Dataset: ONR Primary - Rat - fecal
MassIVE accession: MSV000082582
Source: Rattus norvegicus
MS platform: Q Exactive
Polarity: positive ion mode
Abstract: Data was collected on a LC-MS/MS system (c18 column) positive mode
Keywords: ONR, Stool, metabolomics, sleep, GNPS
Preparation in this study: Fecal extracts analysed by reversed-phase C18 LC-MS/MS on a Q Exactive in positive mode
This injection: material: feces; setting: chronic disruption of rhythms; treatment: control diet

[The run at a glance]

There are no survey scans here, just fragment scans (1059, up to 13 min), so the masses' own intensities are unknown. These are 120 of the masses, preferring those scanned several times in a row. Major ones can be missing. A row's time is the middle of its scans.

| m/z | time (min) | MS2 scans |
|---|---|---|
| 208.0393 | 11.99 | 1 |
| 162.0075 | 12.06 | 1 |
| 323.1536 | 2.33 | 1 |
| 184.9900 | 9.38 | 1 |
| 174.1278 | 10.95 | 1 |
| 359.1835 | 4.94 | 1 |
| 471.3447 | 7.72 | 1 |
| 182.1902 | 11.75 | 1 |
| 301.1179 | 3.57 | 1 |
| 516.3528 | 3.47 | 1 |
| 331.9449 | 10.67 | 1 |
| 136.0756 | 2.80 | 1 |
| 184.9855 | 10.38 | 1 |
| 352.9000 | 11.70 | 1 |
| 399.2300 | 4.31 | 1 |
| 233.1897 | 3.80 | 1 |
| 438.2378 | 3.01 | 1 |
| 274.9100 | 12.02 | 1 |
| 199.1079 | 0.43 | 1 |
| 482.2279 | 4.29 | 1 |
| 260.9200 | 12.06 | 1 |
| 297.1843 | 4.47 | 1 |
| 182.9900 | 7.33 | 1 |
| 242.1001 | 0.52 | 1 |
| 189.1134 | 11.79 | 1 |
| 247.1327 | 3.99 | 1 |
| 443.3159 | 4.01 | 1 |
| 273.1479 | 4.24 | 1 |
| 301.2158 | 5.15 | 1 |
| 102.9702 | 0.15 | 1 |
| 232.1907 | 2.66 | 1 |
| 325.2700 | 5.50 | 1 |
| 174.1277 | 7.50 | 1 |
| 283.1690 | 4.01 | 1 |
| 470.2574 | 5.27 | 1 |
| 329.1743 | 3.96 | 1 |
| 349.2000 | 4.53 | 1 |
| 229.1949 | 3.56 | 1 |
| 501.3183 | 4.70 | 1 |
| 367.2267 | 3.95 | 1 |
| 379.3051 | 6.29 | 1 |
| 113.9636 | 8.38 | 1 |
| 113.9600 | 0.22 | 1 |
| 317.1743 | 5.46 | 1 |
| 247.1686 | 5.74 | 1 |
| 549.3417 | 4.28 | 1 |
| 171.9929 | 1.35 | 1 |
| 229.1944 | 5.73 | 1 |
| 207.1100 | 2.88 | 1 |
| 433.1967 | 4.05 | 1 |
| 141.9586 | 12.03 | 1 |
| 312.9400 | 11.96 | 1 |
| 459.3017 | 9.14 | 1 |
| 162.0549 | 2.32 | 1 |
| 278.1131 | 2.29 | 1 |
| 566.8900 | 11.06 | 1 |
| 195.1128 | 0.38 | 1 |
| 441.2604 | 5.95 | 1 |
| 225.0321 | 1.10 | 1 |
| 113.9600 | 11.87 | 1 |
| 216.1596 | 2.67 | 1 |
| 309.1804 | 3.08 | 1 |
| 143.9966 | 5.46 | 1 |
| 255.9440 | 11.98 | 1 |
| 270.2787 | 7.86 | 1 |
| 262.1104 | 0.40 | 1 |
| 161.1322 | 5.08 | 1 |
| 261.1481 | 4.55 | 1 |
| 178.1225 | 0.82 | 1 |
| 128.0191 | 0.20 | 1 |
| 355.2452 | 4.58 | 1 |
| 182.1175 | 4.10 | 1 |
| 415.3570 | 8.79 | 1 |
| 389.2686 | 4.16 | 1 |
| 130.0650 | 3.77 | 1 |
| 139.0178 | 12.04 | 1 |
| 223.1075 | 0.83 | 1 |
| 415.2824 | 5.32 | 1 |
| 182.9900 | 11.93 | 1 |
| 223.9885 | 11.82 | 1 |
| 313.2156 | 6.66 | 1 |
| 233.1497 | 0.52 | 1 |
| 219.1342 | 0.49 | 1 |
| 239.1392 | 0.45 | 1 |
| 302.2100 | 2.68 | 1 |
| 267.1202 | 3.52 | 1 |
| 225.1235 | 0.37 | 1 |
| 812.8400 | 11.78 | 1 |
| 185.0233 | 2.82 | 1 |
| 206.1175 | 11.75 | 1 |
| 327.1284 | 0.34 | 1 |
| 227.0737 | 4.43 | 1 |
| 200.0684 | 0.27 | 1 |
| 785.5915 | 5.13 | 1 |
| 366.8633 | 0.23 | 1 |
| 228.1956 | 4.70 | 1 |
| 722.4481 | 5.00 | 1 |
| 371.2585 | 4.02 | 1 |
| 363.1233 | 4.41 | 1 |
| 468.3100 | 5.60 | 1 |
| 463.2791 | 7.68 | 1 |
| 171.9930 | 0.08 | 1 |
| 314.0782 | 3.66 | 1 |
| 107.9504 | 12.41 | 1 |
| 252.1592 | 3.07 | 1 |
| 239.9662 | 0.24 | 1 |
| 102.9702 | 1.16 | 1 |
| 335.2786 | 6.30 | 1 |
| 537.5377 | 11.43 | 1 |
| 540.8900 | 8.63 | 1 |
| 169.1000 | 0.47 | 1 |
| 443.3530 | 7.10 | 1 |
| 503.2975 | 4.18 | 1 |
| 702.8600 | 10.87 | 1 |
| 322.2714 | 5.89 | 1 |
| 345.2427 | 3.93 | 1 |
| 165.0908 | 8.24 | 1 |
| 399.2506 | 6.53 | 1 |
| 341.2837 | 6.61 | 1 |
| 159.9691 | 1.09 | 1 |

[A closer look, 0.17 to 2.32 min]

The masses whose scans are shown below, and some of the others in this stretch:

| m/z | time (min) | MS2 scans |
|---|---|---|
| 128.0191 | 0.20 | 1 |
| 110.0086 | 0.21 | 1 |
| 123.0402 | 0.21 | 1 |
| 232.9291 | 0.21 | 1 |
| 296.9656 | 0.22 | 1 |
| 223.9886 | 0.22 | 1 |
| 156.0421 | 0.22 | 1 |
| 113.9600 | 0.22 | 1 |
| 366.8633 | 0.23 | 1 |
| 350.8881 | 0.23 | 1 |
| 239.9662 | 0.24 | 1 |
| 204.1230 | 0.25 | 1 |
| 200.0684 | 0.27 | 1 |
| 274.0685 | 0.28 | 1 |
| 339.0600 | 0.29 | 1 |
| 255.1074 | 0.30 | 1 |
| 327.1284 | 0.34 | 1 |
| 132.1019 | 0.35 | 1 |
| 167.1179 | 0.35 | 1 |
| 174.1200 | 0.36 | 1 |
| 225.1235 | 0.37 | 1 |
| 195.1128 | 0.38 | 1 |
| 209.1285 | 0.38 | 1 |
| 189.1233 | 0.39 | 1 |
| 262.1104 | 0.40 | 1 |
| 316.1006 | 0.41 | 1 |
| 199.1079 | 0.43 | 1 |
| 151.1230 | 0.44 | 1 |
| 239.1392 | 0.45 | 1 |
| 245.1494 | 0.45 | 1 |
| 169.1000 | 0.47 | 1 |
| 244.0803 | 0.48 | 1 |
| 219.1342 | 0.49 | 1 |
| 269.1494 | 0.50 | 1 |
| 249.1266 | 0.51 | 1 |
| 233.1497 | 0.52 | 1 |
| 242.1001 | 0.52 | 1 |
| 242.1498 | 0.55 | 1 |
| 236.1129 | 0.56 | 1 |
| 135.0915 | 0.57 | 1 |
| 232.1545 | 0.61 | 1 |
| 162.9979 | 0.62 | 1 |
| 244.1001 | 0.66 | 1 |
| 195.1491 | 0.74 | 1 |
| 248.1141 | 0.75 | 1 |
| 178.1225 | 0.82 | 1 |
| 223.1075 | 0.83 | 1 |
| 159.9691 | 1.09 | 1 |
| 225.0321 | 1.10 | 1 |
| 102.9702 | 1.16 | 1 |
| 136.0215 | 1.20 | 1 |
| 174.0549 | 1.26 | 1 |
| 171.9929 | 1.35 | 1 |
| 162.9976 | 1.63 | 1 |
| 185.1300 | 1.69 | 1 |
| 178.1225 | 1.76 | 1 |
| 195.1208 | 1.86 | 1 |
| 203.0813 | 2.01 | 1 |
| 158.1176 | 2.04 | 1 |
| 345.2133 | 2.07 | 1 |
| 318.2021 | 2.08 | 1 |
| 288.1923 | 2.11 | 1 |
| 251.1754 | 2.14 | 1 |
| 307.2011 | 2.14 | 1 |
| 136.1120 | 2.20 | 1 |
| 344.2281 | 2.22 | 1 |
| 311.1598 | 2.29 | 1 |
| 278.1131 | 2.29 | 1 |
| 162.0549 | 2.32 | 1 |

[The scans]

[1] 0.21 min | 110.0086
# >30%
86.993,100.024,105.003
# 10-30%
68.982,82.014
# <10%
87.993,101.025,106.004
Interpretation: Likely magnesium adduct ion: MgC3H4NO2+.

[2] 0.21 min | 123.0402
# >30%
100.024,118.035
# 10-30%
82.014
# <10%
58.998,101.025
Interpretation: Likely magnesium adduct ion: MgC4H7N2O+.

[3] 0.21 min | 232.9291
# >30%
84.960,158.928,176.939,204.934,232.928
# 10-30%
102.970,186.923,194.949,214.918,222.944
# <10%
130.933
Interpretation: Likely inorganic or metal-containing ion.

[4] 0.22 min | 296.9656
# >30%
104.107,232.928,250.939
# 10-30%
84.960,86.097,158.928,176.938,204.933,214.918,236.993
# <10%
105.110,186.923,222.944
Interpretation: Likely inorganic or metal-containing ion.

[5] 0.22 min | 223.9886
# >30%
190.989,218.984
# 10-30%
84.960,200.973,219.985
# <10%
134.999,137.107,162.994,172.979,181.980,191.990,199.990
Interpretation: Likely metal adduct ion.

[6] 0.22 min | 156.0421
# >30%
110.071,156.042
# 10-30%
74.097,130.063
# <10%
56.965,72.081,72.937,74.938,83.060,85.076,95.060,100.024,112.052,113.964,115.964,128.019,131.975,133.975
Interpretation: Likely inorganic or metal-containing ion. A better scan would help confirm this.

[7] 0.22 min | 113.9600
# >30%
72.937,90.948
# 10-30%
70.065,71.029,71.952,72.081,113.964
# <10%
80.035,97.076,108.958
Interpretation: Likely inorganic or metal-containing ion.

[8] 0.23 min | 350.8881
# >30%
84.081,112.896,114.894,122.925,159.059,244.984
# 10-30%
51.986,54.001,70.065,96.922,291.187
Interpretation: Likely inorganic or metal-containing ion.

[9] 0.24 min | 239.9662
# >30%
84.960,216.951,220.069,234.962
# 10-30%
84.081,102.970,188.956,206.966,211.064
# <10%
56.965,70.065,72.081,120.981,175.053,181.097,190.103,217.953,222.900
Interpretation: Likely inorganic or metal-containing ion. A better scan would help confirm this.

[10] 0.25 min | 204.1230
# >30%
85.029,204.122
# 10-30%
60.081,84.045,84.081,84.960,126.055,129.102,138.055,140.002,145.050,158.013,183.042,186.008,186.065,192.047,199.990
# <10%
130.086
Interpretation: Ion formula C9H18NO4+; adduct and structure open.
Assigned peaks:
  204.122: precursor
  145.050: C6H9O4+ loss of C3H9N
  138.055: C7H8NO2+
  130.086: C6H12NO2+ loss of C3H6O2
  126.055: C6H8NO2+
  85.029: C4H5O2+ loss of C5H13NO2
  84.081: C5H10N+ loss of C4H8O4
  84.045: C4H6NO+ loss of C5H12O3
  60.081: C3H10N+ loss of C6H8O4

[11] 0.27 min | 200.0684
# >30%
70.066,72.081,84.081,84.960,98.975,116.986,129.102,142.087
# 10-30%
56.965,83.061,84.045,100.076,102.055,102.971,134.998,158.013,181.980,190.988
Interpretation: Best ion formula, uncertain: C7H15KNO3+. Another ion of the same compound would help confirm this. Some main peaks are unassigned, so the spectrum may be mixed.

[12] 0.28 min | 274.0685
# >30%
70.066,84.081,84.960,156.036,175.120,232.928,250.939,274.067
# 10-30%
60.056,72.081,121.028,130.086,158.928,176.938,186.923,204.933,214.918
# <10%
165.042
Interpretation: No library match. No confident formula. Low-mass fragments fit 130.086 C6H12NO2+, 84.081 C5H10N+, 72.081 C4H10N+, 70.066 C4H8N+.

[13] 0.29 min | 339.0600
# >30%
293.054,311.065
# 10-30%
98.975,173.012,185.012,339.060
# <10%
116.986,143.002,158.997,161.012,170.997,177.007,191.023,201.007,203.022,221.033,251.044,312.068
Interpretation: Likely metal adduct ion.

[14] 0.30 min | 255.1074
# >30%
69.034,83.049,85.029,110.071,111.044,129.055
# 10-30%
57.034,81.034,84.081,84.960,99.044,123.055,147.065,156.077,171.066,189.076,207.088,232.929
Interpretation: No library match. No confident formula. Low-mass fragments fit 156.077 C6H10N3O2+, 123.055 C6H7N2O+, 110.071 C5H8N3+, 84.081 C5H10N+, 57.034 C3H5O+.

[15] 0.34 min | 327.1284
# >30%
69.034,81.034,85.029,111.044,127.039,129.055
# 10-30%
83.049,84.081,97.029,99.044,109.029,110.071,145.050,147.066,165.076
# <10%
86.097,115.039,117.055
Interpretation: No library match. No confident formula. Mass differences fit C6H10O5 to 165.076, C6H12O6 to 147.066. Low-mass fragments fit 165.076 C6H13O5+, 147.066 C6H11O4+, 129.055 C6H9O3+, 127.039 C6H7O3+, 117.055 C5H9O3+, 115.039 C5H7O3+, 111.044 C6H7O2+, 110.071 C5H8N3+, 109.029 C6H5O2+, 99.044 C5H7O2+, 97.029 C5H5O2+, 86.097 C5H12N+, 85.029 C4H5O2+, 84.081 C5H10N+, 83.049 C5H7O+, 81.034 C5H5O+, 69.034 C4H5O+.

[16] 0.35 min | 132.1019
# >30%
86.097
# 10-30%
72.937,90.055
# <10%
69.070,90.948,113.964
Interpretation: [M+H]+ of C6H13NO2; a weak lead is Leucine, CC(C)CC(N)C(=O)O or something close to it.
Assigned peaks:
  90.055: C3H8NO2+ loss of C3H6
  86.097: C5H12N+ loss of CH2O2

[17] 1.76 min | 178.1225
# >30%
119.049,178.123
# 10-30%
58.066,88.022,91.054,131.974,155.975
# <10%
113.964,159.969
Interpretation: Ion formula C11H16NO+; adduct and structure open.
Assigned peaks:
  178.123: precursor
  119.049: C8H7O+ loss of C3H9N
  91.054: C7H7+ loss of C4H9NO
  58.066: C3H8N+ loss of C8H8O
Ranked candidates for C11H16NO [M]+:
  (2-formylphenyl)methyl-trimethylazanium, C[N+](C)(C)Cc1ccccc1C=O, p=0.29
  (3-formylphenyl)methyl-trimethylazanium, C[N+](C)(C)Cc1cccc(C=O)c1, p=0.23
  trimethyl(phenacyl)azanium, C[N+](C)(C)CC(=O)c1ccccc1, p=0.12
  (4-formylphenyl)methyl-trimethylazanium, C[N+](C)(C)Cc1ccc(C=O)cc1, p=0.04
  something else, p=0.32

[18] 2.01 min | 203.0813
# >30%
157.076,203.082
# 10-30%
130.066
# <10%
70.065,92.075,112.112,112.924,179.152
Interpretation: Ion C11H11N2O2+, likely [M+H]+ of C11H10N2O2; structure open.
Assigned peaks:
  203.082: precursor
  157.076: C10H9N2+ loss of CH2O2
  130.066: C9H8N+ loss of C2H3NO2

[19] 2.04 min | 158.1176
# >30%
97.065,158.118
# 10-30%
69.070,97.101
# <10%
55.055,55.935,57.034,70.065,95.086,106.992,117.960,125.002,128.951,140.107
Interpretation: Ion formula C8H16NO2+; adduct and structure open.
Assigned peaks:
  158.118: precursor
  140.107: C8H14NO+ loss of H2O
  97.101: C7H13+ loss of CH3NO2
  97.065: C6H9O+ loss of C2H7NO
  95.086: C7H11+ loss of CH5NO2
  69.070: C5H9+ loss of C3H7NO2
  57.034: C3H5O+ loss of C5H11NO
  55.055: C4H7+ loss of C4H9NO2

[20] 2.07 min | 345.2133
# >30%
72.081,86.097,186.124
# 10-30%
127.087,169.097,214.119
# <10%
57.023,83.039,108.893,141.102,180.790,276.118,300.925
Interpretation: Ion C15H29N4O5+, likely [M+H]+ of C15H28N4O5; structure open.
Assigned peaks:
  214.119: C9H16N3O3+ loss of C6H13NO2
  186.124: C8H16N3O2+ loss of C7H13NO3
  169.097: C8H13N2O2+ loss of C7H16N2O3
  141.102: C7H13N2O+
  127.087: C6H11N2O+
  86.097: C5H12N+
  72.081: C4H10N+
Ranked candidates for C15H28N4O5 [M+H]+:
  Asn-Val-Ile, CCC(C)C(NC(=O)C(NC(=O)C(N)CC(N)=O)C(C)C)C(=O)O, p=0.11
  Asn-Val-Leu, CC(C)CC(NC(=O)C(NC(=O)C(N)CC(N)=O)C(C)C)C(=O)O, p=0.05
  something else, p=0.84

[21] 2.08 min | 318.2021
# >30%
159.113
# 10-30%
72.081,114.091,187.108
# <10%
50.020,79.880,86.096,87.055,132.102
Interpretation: Ion C14H28N3O5+, likely [M+H]+ of C14H27N3O5; structure open.
Assigned peaks:
  187.108: C8H15N2O3+ loss of C6H13NO2
  159.113: C7H15N2O2+ loss of C7H13NO3
  132.102: C6H14NO2+ loss of C8H14N2O3
  114.091: C6H12NO+
  87.055: C3H7N2O+
  86.096: C5H12N+
  72.081: C4H10N+
Ranked candidates for C14H27N3O5 [M+H]+:
  Ser-Val-Leu, CC(C)CC(NC(=O)C(NC(=O)C(N)CO)C(C)C)C(=O)O, p=0.15
  Ser-Val-Ile, CCC(C)C(NC(=O)C(NC(=O)C(N)CO)C(C)C)C(=O)O, p=0.12
  something else, p=0.73

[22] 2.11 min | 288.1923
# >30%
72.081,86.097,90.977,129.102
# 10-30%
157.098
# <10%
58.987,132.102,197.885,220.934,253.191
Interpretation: Ion C13H26N3O4+, likely [M+H]+ of C13H25N3O4; structure open.
Assigned peaks:
  157.098: C7H13N2O2+ loss of C6H13NO2
  132.102: C6H14NO2+ loss of C7H12N2O2
  129.102: C6H13N2O+ loss of C7H13NO3
  86.097: C5H12N+
  72.081: C4H10N+
Ranked candidates for C13H25N3O4 [M+H]+:
  Gly-Val-Leu, CC(C)CC(NC(=O)C(NC(=O)CN)C(C)C)C(=O)O, p=0.32
  Gly-Val-Ile, CCC(C)C(NC(=O)C(NC(=O)CN)C(C)C)C(=O)O, p=0.07
  something else, p=0.61

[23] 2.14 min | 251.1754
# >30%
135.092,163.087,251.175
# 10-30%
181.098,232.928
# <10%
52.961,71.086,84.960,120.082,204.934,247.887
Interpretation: Ion C14H23N2O2+, likely [M+H]+ of C14H22N2O2; structure open. Class: Benzene and substituted derivatives.
Assigned peaks:
  251.175: precursor
  181.098: C9H13N2O2+ loss of C5H10
  163.087: C9H11N2O+ loss of C5H12O
  135.092: C8H11N2+ loss of C6H12O2
  120.082: C8H10N+ loss of C6H13NO2
  71.086: C5H11+ loss of C9H12N2O2

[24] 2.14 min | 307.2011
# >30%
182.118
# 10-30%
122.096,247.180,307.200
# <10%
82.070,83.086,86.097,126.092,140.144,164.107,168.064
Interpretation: Best ion formula, uncertain: C17H27N2O3+.
Assigned peaks:
  307.200: precursor
  247.180: C15H23N2O+ loss of C2H4O2
  182.118: C10H16NO2+ loss of C7H11NO
  164.107: C10H14NO+ loss of C7H13NO2
  126.092: C7H12NO+ loss of C10H15NO2
  122.096: C8H12N+ loss of C9H15NO3
  83.086: C6H11+

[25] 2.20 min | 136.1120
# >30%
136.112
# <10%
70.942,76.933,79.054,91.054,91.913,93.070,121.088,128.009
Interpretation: Ion formula C9H14N+; adduct and structure open.
Assigned peaks:
  136.112: precursor
  121.088: C8H11N+•
  93.070: C7H9+ loss of C2H5N
  91.054: C7H7+ loss of C2H7N
  79.054: C6H7+ loss of C3H7N

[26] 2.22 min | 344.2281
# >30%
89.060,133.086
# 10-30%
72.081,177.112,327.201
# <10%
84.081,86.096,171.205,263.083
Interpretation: Ion formula C14H34NO8+; adduct and structure open. Class: Organooxygen compounds.
Assigned peaks:
  327.201: C14H31O8+ loss of NH3
  177.112: C8H17O4+
  133.086: C6H13O3+
  89.060: C4H9O2+

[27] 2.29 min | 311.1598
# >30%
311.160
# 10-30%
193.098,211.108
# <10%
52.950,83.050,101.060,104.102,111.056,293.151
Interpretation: Best ion formula, uncertain: C15H23N2O5+.
Assigned peaks:
  311.160: precursor
  293.151: C15H21N2O4+ loss of H2O
  211.108: C10H15N2O3+ loss of C5H8O2
  193.098: C10H13N2O2+ loss of C5H10O3
  111.056: C5H7N2O+
  101.060: C5H9O2+
  83.050: C5H7O+
Ranked candidates for C15H22N2O5 [M+H]+:
  5-[[3-(4-carboxybutoxy)-2-pyridinyl]amino]pentanoic acid, O=C(O)CCCCNc1ncccc1OCCCCC(=O)O, p=0.31
  O=C(O)CCCCN(CCCCC(=O)O)c1ncccc1O (in silico), p=0.03
  something else, p=0.66

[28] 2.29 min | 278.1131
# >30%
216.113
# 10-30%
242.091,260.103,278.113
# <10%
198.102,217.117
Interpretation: Ion C13H16N3O4+, likely [M+H]+ of C13H15N3O4; structure open.
Assigned peaks:
  278.113: precursor
  260.103: C13H14N3O3+ loss of H2O
  216.113: C12H14N3O+ loss of CH2O3
  198.102: C12H12N3+ loss of CH4O4

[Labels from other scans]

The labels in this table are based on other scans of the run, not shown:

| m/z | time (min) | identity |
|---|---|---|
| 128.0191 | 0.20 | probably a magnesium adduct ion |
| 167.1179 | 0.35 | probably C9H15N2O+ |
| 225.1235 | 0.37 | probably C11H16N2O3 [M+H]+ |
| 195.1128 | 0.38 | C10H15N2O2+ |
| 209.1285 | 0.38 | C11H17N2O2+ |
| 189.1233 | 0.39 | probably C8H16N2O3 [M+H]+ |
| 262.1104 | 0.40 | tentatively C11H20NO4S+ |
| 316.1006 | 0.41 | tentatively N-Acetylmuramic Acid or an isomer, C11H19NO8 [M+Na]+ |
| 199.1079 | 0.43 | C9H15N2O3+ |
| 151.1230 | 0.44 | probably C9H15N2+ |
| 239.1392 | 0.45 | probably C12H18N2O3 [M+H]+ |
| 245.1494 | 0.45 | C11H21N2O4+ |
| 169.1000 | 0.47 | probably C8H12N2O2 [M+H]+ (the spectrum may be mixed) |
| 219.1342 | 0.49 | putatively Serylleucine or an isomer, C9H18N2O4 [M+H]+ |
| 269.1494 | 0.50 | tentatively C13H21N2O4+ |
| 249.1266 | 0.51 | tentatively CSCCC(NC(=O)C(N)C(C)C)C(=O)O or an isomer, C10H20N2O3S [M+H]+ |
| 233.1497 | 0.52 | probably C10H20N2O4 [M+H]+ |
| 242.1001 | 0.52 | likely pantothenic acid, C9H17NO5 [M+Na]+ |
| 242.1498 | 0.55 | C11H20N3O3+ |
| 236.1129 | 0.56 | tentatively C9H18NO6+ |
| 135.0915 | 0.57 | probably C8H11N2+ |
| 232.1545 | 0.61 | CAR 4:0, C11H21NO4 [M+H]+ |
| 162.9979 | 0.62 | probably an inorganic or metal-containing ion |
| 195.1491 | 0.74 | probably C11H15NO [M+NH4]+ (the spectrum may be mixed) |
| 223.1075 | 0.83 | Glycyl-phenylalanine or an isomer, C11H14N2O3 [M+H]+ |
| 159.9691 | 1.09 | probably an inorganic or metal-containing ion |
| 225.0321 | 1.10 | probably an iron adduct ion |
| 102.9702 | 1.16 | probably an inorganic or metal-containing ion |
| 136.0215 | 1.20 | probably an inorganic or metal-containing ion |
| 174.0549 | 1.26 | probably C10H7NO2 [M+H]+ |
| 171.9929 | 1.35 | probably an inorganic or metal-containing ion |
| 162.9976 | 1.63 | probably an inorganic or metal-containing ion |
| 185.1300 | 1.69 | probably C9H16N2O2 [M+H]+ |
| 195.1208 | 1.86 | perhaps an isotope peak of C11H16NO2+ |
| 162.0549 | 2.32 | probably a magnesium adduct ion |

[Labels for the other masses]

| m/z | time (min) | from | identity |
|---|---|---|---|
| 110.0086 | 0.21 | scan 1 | probably a magnesium adduct ion |
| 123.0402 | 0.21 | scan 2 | probably a magnesium adduct ion |
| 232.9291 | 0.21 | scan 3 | probably an inorganic or metal-containing ion |
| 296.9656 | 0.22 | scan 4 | probably an inorganic or metal-containing ion |
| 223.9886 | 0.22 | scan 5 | probably a metal adduct ion |
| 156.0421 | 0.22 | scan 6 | probably an inorganic or metal-containing ion |
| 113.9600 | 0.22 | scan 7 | probably an inorganic or metal-containing ion |
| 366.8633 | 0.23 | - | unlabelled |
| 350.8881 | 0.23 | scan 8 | probably an inorganic or metal-containing ion |
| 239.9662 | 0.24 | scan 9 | probably an inorganic or metal-containing ion |
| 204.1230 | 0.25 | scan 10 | C9H18NO4+ |
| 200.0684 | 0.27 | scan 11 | tentatively C7H15KNO3+ (the spectrum may be mixed) |
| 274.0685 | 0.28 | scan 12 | unlabelled |
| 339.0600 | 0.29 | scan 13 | probably a metal adduct ion |
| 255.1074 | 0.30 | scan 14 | unlabelled |
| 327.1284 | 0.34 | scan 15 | unlabelled |
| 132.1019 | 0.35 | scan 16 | tentatively Leucine or an isomer, C6H13NO2 [M+H]+ |
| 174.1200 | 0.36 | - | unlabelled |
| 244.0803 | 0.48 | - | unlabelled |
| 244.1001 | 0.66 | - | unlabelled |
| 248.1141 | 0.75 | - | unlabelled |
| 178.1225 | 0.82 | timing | probably [M+H]+ of the molecule that gives 195.1491 (C11H15NO) |
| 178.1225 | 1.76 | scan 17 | C11H16NO+ |
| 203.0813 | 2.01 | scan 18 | probably C11H10N2O2 [M+H]+ |
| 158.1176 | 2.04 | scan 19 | C8H16NO2+ |
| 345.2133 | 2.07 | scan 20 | probably C15H28N4O5 [M+H]+ |
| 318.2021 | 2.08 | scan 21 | probably C14H27N3O5 [M+H]+ |
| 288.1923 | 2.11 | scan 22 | probably C13H25N3O4 [M+H]+ |
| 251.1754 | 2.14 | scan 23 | probably C14H22N2O2 [M+H]+ |
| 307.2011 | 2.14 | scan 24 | tentatively C17H27N2O3+ |
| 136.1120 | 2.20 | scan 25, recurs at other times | C9H14N+ (perhaps background, or a peak's tail) |
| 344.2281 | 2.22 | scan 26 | C14H34NO8+ |
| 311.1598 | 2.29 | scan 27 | tentatively C15H23N2O5+ |
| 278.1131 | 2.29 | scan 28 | probably C13H15N3O4 [M+H]+ |

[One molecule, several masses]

- At 0.74 min, 2 masses probably come from one molecule, C11H15NO: 195.1491 [M+NH4]+ and 178.1225 [M+H]+.